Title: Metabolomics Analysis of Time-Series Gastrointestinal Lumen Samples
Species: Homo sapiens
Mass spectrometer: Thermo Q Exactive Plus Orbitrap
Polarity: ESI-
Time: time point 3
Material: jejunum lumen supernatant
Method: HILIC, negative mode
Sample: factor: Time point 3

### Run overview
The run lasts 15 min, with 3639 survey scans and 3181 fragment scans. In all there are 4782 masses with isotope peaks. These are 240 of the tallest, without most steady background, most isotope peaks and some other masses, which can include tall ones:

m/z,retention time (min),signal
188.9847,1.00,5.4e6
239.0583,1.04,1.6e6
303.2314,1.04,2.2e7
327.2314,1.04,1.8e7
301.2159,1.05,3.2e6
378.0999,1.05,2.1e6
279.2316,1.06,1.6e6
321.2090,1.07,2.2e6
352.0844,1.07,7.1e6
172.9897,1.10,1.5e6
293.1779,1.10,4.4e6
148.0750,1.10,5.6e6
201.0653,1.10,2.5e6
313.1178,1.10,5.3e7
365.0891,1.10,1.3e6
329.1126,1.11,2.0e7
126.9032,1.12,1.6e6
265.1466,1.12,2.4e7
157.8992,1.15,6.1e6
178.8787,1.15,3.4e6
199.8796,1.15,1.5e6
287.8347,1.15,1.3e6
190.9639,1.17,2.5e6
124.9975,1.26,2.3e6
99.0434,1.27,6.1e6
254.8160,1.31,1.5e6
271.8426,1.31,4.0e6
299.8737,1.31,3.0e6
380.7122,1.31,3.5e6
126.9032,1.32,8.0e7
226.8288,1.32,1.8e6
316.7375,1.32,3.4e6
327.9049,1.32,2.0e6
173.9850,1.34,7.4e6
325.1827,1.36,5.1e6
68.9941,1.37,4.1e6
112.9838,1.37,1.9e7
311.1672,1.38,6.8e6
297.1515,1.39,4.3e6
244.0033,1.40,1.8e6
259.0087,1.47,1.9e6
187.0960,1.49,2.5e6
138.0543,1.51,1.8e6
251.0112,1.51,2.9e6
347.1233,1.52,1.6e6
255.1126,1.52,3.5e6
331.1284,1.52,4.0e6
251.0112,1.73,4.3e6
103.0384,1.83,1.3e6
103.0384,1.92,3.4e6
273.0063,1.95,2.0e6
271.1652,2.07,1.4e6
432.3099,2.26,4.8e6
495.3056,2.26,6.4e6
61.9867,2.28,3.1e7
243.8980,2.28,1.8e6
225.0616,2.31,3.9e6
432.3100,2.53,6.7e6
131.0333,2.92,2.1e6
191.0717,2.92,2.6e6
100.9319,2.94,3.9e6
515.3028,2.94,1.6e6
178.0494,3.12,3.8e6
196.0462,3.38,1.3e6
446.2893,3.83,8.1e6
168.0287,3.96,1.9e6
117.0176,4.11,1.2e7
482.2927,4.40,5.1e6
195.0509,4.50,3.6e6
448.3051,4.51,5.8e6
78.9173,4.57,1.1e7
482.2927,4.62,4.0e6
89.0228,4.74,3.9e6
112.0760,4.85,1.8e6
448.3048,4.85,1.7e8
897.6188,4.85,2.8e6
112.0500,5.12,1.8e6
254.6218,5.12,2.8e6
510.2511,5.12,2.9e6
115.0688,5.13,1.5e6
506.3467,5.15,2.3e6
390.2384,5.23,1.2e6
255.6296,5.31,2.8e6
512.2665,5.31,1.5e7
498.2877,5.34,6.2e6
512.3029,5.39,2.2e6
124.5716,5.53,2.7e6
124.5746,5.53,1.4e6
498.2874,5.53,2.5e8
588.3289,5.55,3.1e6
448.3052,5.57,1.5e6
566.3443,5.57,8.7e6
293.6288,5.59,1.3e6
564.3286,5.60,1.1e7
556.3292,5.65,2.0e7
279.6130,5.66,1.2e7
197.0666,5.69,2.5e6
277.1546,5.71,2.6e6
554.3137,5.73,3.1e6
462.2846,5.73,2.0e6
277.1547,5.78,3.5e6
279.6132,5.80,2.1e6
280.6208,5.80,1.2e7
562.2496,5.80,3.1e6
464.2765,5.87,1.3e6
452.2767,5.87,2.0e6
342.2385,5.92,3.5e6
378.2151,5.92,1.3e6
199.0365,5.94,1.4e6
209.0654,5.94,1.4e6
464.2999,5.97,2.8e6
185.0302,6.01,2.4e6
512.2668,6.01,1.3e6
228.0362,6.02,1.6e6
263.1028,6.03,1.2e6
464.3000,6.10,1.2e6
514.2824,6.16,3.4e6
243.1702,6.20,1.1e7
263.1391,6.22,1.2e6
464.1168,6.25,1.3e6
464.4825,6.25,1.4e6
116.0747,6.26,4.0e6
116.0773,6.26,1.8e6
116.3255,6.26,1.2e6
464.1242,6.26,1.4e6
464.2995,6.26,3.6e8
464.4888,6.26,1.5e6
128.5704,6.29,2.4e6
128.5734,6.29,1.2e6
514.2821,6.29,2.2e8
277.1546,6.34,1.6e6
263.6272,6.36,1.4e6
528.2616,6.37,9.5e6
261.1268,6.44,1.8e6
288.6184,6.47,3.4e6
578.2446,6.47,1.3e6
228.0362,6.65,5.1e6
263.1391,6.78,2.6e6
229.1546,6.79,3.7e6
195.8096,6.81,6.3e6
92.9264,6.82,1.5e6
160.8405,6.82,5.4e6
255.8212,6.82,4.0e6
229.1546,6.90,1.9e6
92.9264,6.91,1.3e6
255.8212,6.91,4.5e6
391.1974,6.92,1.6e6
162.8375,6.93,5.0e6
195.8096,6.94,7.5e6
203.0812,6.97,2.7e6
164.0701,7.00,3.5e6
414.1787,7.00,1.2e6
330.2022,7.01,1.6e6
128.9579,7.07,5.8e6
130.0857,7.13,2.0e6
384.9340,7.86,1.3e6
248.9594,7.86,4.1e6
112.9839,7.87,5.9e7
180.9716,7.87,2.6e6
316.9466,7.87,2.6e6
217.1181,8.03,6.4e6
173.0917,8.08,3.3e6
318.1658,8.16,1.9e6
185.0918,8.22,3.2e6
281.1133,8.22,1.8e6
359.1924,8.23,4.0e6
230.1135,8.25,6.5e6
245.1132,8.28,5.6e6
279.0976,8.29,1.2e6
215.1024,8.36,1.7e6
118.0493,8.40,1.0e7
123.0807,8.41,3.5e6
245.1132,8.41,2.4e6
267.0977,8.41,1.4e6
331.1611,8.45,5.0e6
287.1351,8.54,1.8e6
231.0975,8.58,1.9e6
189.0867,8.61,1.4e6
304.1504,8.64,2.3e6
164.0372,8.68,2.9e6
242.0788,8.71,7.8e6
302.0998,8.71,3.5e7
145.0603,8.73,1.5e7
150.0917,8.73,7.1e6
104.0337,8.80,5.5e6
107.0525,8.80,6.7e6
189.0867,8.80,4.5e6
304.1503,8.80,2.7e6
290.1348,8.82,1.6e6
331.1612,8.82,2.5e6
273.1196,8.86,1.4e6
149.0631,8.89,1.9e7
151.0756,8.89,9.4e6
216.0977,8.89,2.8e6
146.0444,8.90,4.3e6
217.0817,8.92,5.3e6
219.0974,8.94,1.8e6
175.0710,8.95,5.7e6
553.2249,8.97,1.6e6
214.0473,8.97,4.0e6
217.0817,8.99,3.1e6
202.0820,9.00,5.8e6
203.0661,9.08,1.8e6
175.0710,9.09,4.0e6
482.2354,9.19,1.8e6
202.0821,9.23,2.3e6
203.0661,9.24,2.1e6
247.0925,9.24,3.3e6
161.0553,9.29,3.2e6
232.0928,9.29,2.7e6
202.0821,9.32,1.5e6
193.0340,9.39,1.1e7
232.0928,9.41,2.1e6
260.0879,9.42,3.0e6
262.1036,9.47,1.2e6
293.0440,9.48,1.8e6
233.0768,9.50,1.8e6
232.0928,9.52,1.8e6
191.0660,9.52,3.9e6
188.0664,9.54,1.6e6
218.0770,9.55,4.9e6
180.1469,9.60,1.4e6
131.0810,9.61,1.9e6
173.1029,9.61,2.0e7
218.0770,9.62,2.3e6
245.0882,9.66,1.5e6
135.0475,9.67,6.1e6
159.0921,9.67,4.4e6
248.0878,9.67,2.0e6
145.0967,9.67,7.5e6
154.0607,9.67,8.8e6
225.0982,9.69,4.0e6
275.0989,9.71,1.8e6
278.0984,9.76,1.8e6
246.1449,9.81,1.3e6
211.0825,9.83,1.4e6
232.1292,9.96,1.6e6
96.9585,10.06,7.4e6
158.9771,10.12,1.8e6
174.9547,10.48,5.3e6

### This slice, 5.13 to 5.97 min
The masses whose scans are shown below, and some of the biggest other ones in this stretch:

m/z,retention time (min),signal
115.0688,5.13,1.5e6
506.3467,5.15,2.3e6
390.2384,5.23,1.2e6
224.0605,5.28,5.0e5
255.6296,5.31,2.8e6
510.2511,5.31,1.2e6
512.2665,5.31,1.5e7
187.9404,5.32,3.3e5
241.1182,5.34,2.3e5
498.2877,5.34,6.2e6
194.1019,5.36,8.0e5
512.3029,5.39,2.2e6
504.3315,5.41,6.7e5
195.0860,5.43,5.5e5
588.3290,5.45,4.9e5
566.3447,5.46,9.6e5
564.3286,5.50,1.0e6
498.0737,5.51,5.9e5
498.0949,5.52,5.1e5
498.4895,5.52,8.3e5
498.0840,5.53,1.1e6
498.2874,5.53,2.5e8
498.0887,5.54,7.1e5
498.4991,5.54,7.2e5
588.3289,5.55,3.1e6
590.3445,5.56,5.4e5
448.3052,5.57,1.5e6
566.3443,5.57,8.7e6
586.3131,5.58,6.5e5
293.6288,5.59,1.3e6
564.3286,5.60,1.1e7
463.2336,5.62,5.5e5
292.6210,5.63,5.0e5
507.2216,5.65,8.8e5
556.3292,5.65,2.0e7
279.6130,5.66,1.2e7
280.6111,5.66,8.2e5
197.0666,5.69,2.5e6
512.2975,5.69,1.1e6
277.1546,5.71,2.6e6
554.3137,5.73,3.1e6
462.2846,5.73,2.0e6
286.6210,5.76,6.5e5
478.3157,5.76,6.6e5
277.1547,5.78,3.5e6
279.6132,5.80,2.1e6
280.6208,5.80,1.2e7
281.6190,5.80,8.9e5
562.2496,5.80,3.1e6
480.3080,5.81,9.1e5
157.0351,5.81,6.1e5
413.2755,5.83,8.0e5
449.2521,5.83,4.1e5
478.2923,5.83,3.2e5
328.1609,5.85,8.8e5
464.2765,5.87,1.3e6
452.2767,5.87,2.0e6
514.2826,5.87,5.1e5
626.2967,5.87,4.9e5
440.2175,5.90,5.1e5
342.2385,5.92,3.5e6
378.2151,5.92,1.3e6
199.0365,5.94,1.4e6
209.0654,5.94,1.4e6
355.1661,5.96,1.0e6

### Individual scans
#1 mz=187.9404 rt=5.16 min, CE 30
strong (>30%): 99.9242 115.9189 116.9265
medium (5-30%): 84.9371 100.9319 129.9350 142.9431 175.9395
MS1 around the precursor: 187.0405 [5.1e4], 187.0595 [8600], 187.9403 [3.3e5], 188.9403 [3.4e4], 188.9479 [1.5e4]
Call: Reads as inorganic or metal-containing ion.

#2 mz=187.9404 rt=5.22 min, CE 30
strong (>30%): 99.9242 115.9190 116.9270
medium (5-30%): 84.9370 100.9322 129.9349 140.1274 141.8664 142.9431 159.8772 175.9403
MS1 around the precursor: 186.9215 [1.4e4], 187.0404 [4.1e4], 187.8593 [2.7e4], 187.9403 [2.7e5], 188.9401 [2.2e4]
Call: Reads as inorganic or metal-containing ion.

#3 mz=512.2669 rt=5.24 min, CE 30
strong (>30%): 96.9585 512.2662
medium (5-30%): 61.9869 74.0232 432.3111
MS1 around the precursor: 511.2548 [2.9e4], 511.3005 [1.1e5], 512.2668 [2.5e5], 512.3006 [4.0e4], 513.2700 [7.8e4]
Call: Likely Sulfoglycolithocholic acid, CC(CCC(=O)NCC(=O)O)C1CCC2C3CCC4CC(OS(=O)(=O)O)CCC4(C)C3CCC12C (C26H43NO7S, [M-H]-). Class: Steroids and steroid derivatives.
Peaks: m/z 512.2662 C26H42NO7S- (precursor); m/z 96.9585 HO4S- hydrogen sulfate; m/z 74.0232 C2H4NO2- glycinate
Candidates for C26H43NO7S [M-H]-, with the chance of each: Sulfoglycolithocholic acid, CC(CCC(=O)NCC(=O)O)C1CCC2C3CCC4CC(OS(=O)(=O)O)CCC4(C)C3CCC12C (88%); none of these (12%)

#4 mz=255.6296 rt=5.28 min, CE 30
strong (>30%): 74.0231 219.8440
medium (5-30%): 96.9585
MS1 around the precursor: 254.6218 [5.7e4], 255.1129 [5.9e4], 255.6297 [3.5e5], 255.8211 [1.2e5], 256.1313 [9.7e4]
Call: Reads as multiply charged ion. Another ion of the same compound would help confirm this.

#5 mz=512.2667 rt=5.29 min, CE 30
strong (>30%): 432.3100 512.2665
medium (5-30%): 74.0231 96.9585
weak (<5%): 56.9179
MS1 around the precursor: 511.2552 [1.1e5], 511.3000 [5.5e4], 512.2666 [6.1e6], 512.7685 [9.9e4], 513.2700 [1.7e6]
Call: [M-H]- of C26H43NO7S: Sulfoglycolithocholic acid, CC(CCC(=O)NCC(=O)O)C1CCC2C3CCC4CC(OS(=O)(=O)O)CCC4(C)C3CCC12C. Class: Steroids and steroid derivatives.
Peaks: m/z 512.2665 C26H42NO7S- (precursor); m/z 432.3100 C26H42NO4- (SO3 lost); m/z 96.9585 HO4S- hydrogen sulfate; m/z 74.0231 C2H4NO2- glycinate
Candidates for C26H43NO7S [M-H]-, with the chance of each: Sulfoglycolithocholic acid, CC(CCC(=O)NCC(=O)O)C1CCC2C3CCC4CC(OS(=O)(=O)O)CCC4(C)C3CCC12C (97%); none of these (3%)

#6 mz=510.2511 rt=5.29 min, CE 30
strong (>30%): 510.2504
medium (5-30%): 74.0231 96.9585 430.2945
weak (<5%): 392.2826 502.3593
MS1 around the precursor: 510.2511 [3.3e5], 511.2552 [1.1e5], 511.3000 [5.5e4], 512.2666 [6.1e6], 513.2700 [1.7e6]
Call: Likely CC(CCC(=O)NCC(=O)O)C1CCC2C3CC=C4CC(OS(=O)(=O)O)CCC4(C)C3CCC12C (C26H41NO7S, [M-H]-). Class: Steroids and steroid derivatives.
Peaks: m/z 510.2504 C26H40NO7S- (precursor); m/z 430.2945 C26H40NO4- (SO3 lost); m/z 96.9585 HO4S- hydrogen sulfate; m/z 74.0231 C2H4NO2- glycinate
Candidates for C26H41NO7S [M-H]-, with the chance of each: CC(CCC(=O)NCC(=O)O)C1CCC2C3CC=C4CC(OS(=O)(=O)O)CCC4(C)C3CCC12C (75%); none of these (25%)

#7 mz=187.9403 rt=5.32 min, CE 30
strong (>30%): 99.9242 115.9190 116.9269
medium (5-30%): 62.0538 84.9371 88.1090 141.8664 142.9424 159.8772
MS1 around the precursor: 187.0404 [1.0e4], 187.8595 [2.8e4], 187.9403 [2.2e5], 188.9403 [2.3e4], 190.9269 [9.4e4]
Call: Reads as inorganic or metal-containing ion.

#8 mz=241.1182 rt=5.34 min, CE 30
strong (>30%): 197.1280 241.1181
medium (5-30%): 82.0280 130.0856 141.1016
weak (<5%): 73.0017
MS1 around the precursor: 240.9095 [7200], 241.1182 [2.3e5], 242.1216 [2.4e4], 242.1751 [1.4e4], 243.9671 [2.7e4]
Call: C11H17N2O4-; most likely C11H18N2O4 as [M-H]-. No structure assigned. Class: Carboxylic acids and derivatives.
Peaks: m/z 241.1181 C11H17N2O4- (precursor); m/z 197.1280 C10H17N2O2- (CO2 lost); m/z 141.1016 C7H13N2O- (C4H4O3 lost); m/z 130.0856 C6H12NO2- (C5H5NO2 lost); m/z 82.0280 C4H4NO- (C7H13NO3 lost)
Candidates for C11H18N2O4 [M-H]-, with the chance of each: Pyroglutamylleucine, CC(C)CC(NC(=O)C1CCC(=O)N1)C(=O)O (41%); PyroglutamylIsoleucine, CCC(C)C(NC(=O)C1CCC(=O)N1)C(=O)O (28%); 2-[(5-oxopyrrolidine-2-carbonyl)amino]hexanoic acid, CCCCC(NC(=O)C1CCC(=O)N1)C(=O)O (5%); none of these (26%)

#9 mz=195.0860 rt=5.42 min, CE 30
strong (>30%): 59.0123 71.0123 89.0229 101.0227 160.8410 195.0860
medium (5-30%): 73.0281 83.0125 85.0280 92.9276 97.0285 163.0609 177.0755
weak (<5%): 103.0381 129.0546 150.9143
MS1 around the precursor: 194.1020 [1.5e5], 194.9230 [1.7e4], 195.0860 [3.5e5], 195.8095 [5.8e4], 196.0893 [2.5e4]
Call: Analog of Mannitol (OCC(O)C(O)C(O)C(O)CO); mass difference +14.0157, +CH2. So [M-H]- of C7H16O6. Suggests one more CH2 (methylated form or homolog). The formula is firmer than the structure.
Peaks: m/z 195.0860 C7H15O6- (precursor); m/z 177.0755 C7H13O5- (H2O lost); m/z 129.0546 C6H9O3-; m/z 103.0381 C4H7O3- (C3H8O3 lost); m/z 101.0227 C4H5O3-; m/z 97.0285 C5H5O2-; m/z 89.0229 C3H5O3- (C4H10O3 lost); m/z 85.0280 C4H5O2-; m/z 83.0125 C4H3O2-; m/z 73.0281 C3H5O2- (C4H10O4 lost); m/z 71.0123 C3H3O2-; m/z 59.0123 C2H3O2- (C5H12O4 lost)

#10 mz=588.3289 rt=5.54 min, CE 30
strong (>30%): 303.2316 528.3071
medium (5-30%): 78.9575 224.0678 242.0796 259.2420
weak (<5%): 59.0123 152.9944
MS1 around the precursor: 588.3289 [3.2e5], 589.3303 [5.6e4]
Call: Composition C27H52NNaO9P-; not identified further. Another ion of the same compound would help confirm this.
Peaks: m/z 303.2316 C20H31O2-; m/z 259.2420 C19H31-; m/z 242.0796 C14H12NO3-; m/z 78.9575 O3P-; m/z 59.0123 C2H3O2-

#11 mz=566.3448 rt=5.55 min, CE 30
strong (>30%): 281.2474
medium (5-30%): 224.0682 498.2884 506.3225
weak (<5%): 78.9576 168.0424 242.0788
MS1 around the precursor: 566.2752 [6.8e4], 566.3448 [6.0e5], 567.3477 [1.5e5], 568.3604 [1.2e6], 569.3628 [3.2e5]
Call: Level 3: LPC 18:1 | C26H52NO7P | [M+HCOO]-.
Peaks: m/z 506.3225 C25H49NO7P- (C2H4O2 lost); m/z 281.2474 C18H33O2-

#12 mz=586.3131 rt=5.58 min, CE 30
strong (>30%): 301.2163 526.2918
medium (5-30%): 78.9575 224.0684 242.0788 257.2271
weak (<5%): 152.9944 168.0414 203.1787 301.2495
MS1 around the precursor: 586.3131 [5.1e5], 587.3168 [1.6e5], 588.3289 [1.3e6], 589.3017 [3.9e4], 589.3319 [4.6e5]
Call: Composition C27H50NNaO9P-; not identified further. Another ion of the same compound would help confirm this.
Peaks: m/z 301.2163 C20H29O2-; m/z 78.9575 O3P-

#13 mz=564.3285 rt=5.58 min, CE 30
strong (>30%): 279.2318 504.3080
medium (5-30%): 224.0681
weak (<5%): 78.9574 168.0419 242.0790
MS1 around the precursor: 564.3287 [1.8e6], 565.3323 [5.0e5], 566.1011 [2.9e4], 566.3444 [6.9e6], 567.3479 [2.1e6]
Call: Level 3: LPC 18:2 | C26H50NO7P | [M+HCOO]-. Double-bond position and branching are not determined.
Peaks: m/z 504.3080 C25H47NO7P- (C2H4O2 lost); m/z 279.2318 C18H31O2-; m/z 78.9574 O3P-

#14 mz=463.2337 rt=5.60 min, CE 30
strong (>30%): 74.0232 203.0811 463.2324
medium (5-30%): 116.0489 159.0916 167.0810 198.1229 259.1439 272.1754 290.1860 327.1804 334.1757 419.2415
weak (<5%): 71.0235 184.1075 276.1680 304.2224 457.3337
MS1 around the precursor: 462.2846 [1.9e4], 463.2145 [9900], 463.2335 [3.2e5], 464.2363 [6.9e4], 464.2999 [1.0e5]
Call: Composition C26H31N4O4-; not identified further.
Peaks: m/z 463.2324 C26H31N4O4- (precursor); m/z 419.2415 C25H31N4O2- (CO2 lost); m/z 327.1804 C18H23N4O2- (C8H8O2 lost); m/z 276.1680 C15H22N3O2- (C11H9NO2 lost); m/z 259.1439 C15H19N2O2-; m/z 203.0811 C11H11N2O2-; m/z 198.1229 C9H16N3O2-; m/z 184.1075 C8H14N3O2-; m/z 167.0810 C8H11N2O2-; m/z 159.0916 C10H11N2-; m/z 116.0489 C8H6N-; m/z 74.0232 C2H4NO2-; m/z 71.0235 C2H3N2O-

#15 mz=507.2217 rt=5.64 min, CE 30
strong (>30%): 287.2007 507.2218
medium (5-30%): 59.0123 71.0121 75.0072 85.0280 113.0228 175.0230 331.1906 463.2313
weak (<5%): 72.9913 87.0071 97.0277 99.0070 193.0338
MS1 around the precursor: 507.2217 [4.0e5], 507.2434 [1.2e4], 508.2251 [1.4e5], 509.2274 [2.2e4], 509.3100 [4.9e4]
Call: C26H35O10-; most likely C26H36O10 as [M-H]-. No structure assigned.
Peaks: m/z 507.2218 C26H35O10- (precursor); m/z 463.2313 C25H35O8- (CO2 lost); m/z 331.1906 C20H27O4- (C6H8O6 lost); m/z 287.2007 C19H27O2-; m/z 175.0230 C6H7O6-; m/z 113.0228 C5H5O3-; m/z 97.0277 C5H5O2-; m/z 85.0280 C4H5O2-; m/z 75.0072 C2H3O3-; m/z 71.0121 C3H3O2-; m/z 59.0123 C2H3O2-

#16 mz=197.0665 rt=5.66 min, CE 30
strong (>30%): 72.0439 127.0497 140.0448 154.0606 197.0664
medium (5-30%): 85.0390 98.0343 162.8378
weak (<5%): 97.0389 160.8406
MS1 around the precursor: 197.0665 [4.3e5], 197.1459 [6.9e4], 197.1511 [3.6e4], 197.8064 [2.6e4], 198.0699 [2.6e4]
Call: C7H10N4O3, seen as [M-H]-. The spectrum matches 5-Acetylamino-6-amino-3-methyluracil, CC(=O)Nc1c(N)[nH]c(=O)n(C)c1=O (MSI level 2). Regioisomers cannot be ruled out by MS2.
Peaks: m/z 197.0664 C7H9N4O3- (precursor); m/z 154.0606 C6H8N3O2- (HNCO lost); m/z 140.0448 C5H6N3O2- (*c1c(N)[nH]c(=O)n(C)c1=O); m/z 127.0497 C5H7N2O2- (C2H2N2O lost); m/z 98.0343 C3H4N3O- (C4H5NO2 lost); m/z 97.0389 C4H5N2O- (C3H4N2O2 lost); m/z 85.0390 C3H5N2O- (C4H4N2O2 lost); m/z 72.0439 C3H6NO- (C4H3N3O2 lost)

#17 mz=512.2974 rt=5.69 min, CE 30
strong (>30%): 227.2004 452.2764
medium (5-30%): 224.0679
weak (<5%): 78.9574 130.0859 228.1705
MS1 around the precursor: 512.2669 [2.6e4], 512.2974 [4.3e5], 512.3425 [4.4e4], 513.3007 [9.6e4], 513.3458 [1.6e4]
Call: Lipid: LPC 14:0 (C22H46NO7P, [M+HCOO]-).
Peaks: m/z 452.2764 C21H43NO7P- (C2H4O2 lost); m/z 227.2004 C14H27O2-

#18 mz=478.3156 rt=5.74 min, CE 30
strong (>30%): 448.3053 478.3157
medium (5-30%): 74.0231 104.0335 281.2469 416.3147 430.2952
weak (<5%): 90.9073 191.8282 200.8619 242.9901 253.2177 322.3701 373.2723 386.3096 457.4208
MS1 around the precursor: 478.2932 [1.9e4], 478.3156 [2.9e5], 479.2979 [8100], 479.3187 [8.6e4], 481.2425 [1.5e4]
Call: C27H44NO6-; most likely C27H45NO6 as [M-H]-. No structure assigned. Class: Steroids and steroid derivatives.
Peaks: m/z 478.3157 C27H44NO6- (precursor); m/z 448.3053 C26H42NO5- (CH2O lost); m/z 416.3147 C26H42NO3- (CH2O3 lost); m/z 373.2723 C24H37O3- (C3H7NO3 lost); m/z 281.2469 C18H33O2- (C9H11NO4 lost); m/z 104.0335 C3H6NO3-; m/z 74.0231 C2H4NO2-

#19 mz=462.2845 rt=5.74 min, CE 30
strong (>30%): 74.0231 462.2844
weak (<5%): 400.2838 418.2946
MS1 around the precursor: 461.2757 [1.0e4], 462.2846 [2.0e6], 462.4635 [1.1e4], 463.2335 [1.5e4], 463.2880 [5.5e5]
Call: C26H40NO6-; most likely C26H41NO6 as [M-H]-. No structure assigned. Class: Steroids and steroid derivatives.
Peaks: m/z 462.2844 C26H40NO6- (precursor); m/z 418.2946 C25H40NO4- (CO2 lost); m/z 74.0231 C2H4NO2-

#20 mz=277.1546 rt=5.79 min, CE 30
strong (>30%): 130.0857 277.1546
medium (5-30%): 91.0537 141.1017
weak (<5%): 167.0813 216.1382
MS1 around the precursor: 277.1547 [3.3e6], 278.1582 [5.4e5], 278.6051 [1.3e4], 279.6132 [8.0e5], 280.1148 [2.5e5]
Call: Composition C15H21N2O3-; not identified further. Class: Carboxylic acids and derivatives.
Peaks: m/z 277.1546 C15H21N2O3- (precursor); m/z 216.1382 C14H18NO- (CH3NO2 lost); m/z 141.1017 C7H13N2O- (C8H8O2 lost); m/z 130.0857 C6H12NO2- (C9H9NO lost); m/z 91.0537 C7H7- (C8H14N2O3 lost)

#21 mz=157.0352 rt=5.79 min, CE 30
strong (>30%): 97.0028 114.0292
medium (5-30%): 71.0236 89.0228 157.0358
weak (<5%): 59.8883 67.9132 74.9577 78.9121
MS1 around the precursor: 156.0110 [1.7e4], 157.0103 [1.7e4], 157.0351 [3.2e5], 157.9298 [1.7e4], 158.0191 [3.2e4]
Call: [M-H]- of C4H6N4O3: Allantoin, NC(=O)NC1N=C(O)N=C1O.
Peaks: m/z 157.0358 C4H5N4O3- (precursor); m/z 114.0292 C3H4N3O2- (HNCO lost); m/z 97.0028 C3HN2O2- (CH4N2O lost); m/z 71.0236 C2H3N2O- (C2H2N2O2 lost)
Candidates for C4H6N4O3 [M-H]-, with the chance of each: Allantoin, NC(=O)NC1N=C(O)N=C1O (94%); none of these (6%)

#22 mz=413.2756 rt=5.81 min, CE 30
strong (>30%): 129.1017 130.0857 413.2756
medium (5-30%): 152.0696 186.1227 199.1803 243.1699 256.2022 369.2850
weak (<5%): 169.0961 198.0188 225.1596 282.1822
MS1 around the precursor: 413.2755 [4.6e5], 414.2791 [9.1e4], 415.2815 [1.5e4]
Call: C20H37N4O5-; most likely C20H38N4O5 as [M-H]-. No structure assigned.
Peaks: m/z 413.2756 C20H37N4O5- (precursor); m/z 369.2850 C19H37N4O3- (CO2 lost); m/z 243.1699 C12H23N2O3- (C8H14N2O2 lost); m/z 225.1596 C12H21N2O2- (C8H16N2O3 lost); m/z 199.1803 C11H23N2O-; m/z 186.1227 C8H16N3O2-; m/z 169.0961 C8H13N2O2-; m/z 152.0696 C8H10NO2-; m/z 130.0857 C6H12NO2-; m/z 129.1017 C6H13N2O-

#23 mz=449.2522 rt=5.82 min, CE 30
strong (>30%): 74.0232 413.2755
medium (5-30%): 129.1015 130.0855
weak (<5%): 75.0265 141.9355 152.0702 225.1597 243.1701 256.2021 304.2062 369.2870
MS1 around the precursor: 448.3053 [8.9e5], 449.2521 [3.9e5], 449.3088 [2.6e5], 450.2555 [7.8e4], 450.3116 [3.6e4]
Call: Elutes with scan 22, and the two masses fit one molecule, C20H38N4O5, as [M-H]- there and [M+Cl]- here. That would make the ion C20H38ClN4O5-.
Peaks: m/z 413.2755 C20H37N4O5- (HCl lost); m/z 130.0855 C6H12NO2-; m/z 129.1015 C6H13N2O-; m/z 74.0232 C2H4NO2-

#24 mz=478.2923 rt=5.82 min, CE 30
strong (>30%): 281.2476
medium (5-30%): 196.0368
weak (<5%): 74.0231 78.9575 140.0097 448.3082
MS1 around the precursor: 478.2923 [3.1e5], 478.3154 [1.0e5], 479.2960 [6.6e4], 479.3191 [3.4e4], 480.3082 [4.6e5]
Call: [M-H]- of LPE 18:1, C23H46NO7P (rule-based lipid annotation).
Peaks: m/z 281.2476 C18H33O2- (C5H12NO5P lost)

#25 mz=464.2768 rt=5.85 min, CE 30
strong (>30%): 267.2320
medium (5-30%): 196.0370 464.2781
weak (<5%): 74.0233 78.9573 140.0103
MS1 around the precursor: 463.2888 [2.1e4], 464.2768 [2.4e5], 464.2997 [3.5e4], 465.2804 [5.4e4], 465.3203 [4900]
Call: LPE 17:1, C22H44NO7P, [M-H]-; lysophosphatidylethanolamine by its class-specific fragments. Double-bond position and branching are not determined.
Peaks: m/z 464.2781 C22H43NO7P- (precursor); m/z 267.2320 C17H31O2- (C5H12NO5P lost)

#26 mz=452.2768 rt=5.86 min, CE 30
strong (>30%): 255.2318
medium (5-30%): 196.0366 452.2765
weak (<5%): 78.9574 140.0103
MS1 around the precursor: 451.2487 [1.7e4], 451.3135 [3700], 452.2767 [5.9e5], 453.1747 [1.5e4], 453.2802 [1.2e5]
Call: Level 3: LPE 16:0 | C21H44NO7P | [M-H]-.
Peaks: m/z 452.2765 C21H43NO7P- (precursor); m/z 255.2318 C16H31O2- (C5H12NO5P lost); m/z 196.0366 C5H11NO5P-

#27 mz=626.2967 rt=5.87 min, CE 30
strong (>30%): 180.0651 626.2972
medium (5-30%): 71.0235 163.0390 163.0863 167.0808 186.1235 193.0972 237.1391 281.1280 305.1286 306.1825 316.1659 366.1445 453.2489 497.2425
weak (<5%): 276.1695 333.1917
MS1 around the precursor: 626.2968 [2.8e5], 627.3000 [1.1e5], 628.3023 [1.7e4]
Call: Tentative composition C35H40N5O6-.
Peaks: m/z 626.2972 C35H40N5O6- (precursor); m/z 306.1825 C21H24NO-; m/z 281.1280 C17H17N2O2-; m/z 276.1695 C15H22N3O2-; m/z 237.1391 C16H17N2-; m/z 193.0972 C10H13N2O2-; m/z 186.1235 C8H16N3O2-; m/z 180.0651 C9H10NO3-; m/z 167.0808 C8H11N2O2-; m/z 163.0863 C9H11N2O-; m/z 163.0390 C9H7O3-; m/z 71.0235 C2H3N2O-

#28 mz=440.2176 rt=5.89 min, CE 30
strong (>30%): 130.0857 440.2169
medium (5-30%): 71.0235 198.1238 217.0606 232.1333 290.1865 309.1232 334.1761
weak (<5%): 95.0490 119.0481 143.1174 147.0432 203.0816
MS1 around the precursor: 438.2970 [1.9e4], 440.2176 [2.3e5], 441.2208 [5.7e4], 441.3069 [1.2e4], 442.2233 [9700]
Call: [M-H]- of C24H31N3O5; a weak lead is Phe-Tyr-Ile, CCC(C)C(NC(=O)C(Cc1ccc(O)cc1)NC(=O)C(N)Cc1ccccc1)C(=O)O or something close to it.
Peaks: m/z 440.2169 C24H30N3O5- (precursor); m/z 232.1333 C14H18NO2-; m/z 217.0606 C11H9N2O3-; m/z 203.0816 C11H11N2O2-; m/z 130.0857 C6H12NO2-; m/z 119.0481 C8H7O-; m/z 71.0235 C2H3N2O-
Candidates for C24H31N3O5 [M-H]-, with the chance of each: Phe-Tyr-Ile, CCC(C)C(NC(=O)C(Cc1ccc(O)cc1)NC(=O)C(N)Cc1ccccc1)C(=O)O (24%); Phe-Tyr-Leu, CC(C)CC(NC(=O)C(Cc1ccc(O)cc1)NC(=O)C(N)Cc1ccccc1)C(=O)O (16%); Tyr-Phe-Leu, CC(C)CC(NC(=O)C(Cc1ccccc1)NC(=O)C(N)Cc1ccc(O)cc1)C(=O)O (12%); Tyr-Phe-Ile, CCC(C)C(NC(=O)C(Cc1ccccc1)NC(=O)C(N)Cc1ccc(O)cc1)C(=O)O (3%); none of these (45%)

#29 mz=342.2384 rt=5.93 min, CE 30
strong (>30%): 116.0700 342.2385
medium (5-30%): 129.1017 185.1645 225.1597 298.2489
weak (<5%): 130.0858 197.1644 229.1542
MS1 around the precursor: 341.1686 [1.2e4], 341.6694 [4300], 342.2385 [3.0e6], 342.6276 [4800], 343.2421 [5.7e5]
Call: Composition C17H32N3O4-; not identified further.
Peaks: m/z 342.2385 C17H32N3O4- (precursor); m/z 298.2489 C16H32N3O2- (CO2 lost); m/z 225.1597 C12H21N2O2- (C5H11NO2 lost); m/z 197.1644 C11H21N2O- (C6H11NO3 lost); m/z 185.1645 C10H21N2O- (C7H11NO3 lost); m/z 130.0858 C6H12NO2-; m/z 129.1017 C6H13N2O-; m/z 116.0700 C5H10NO2-

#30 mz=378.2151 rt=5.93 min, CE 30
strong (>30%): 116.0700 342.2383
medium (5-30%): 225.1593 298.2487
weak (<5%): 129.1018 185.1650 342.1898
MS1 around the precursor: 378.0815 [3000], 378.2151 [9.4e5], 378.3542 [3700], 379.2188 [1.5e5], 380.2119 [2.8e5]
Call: C17H33ClN3O4-; most likely C17H33N3O4 as [M+Cl]-. No structure assigned.
Peaks: m/z 342.2383 C17H32N3O4- (HCl lost); m/z 298.2487 C16H32N3O2- (CHClO2 lost); m/z 225.1593 C12H21N2O2- (C5H12ClNO2 lost); m/z 116.0700 C5H10NO2-

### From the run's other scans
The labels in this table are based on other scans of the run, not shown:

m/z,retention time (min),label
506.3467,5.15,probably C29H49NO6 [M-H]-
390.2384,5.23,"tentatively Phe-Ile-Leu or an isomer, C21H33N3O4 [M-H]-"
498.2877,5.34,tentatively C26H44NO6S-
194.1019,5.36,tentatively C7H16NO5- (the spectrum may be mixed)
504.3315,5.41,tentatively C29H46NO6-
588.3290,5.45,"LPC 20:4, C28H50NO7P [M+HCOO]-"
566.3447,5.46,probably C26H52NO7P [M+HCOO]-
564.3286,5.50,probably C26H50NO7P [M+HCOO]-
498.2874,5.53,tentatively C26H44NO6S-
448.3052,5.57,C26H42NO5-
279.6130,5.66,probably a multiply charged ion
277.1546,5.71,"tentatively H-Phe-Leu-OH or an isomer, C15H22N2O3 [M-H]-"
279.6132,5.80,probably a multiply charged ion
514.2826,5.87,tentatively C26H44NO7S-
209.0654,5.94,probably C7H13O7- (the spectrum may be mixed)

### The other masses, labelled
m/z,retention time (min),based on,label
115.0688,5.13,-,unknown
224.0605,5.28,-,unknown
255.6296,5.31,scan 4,probably a multiply charged ion
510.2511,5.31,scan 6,"likely CC(CCC(=O)NCC(=O)O)C1CCC2C3CC=C4CC(OS(=O)(=O)O)CCC4(C)C3CCC12C, C26H41NO7S [M-H]-"
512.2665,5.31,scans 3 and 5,"likely Sulfoglycolithocholic acid, C26H43NO7S [M-H]-"
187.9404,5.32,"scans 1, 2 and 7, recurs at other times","probably an inorganic or metal-containing ion (perhaps background, or a peak's tail)"
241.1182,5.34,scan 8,probably C11H18N2O4 [M-H]-
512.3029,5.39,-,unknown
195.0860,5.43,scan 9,probably C7H16O6 [M-H]-
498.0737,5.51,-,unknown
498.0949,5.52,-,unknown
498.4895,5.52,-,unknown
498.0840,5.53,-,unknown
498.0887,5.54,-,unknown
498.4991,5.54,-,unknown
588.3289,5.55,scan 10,probably C27H52NNaO9P-
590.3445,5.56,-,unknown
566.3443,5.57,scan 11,"LPC 18:1, C26H52NO7P [M+HCOO]-"
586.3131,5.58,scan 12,probably C27H50NNaO9P-
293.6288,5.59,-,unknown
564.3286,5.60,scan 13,"LPC 18:2, C26H50NO7P [M+HCOO]-"
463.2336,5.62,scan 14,C26H31N4O4-
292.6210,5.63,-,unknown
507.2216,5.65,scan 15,probably C26H36O10 [M-H]-
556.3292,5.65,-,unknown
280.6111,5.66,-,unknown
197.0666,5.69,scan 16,"putatively 5-Acetylamino-6-amino-3-methyluracil, C7H10N4O3 [M-H]-"
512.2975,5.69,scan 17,"LPC 14:0, C22H46NO7P [M+HCOO]-"
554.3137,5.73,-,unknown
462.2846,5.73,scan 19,probably C26H41NO6 [M-H]-
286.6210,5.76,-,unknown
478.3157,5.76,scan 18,probably C27H45NO6 [M-H]-
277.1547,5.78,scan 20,C15H21N2O3-
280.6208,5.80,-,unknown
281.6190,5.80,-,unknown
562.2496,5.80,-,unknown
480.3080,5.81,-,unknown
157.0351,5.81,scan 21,"Allantoin, C4H6N4O3 [M-H]-"
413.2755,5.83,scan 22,probably C20H38N4O5 [M-H]-
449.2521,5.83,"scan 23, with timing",probably [M+Cl]- of the molecule that gives 413.2755 (C20H38N4O5)
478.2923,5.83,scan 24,"LPE 18:1, C23H46NO7P [M-H]-"
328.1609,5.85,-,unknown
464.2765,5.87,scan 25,"LPE 17:1, C22H44NO7P [M-H]-"
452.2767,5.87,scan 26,"LPE 16:0, C21H44NO7P [M-H]-"
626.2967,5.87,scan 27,tentatively C35H40N5O6-
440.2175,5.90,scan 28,"tentatively Phe-Tyr-Ile or an isomer, C24H31N3O5 [M-H]-"
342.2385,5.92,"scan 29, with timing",probably [M-H]- of the molecule that gives 378.2151 (C17H33N3O4)
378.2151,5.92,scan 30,probably C17H33N3O4 [M+Cl]-
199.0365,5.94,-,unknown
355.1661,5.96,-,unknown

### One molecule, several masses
- At 5.83 min, 2 masses probably come from one molecule, C20H38N4O5: 413.2755 [M-H]- and 449.2521 [M+Cl]-.
- At 5.92 min, 2 masses probably come from one molecule, C17H33N3O4: 378.2151 [M+Cl]- and 342.2385 [M-H]-.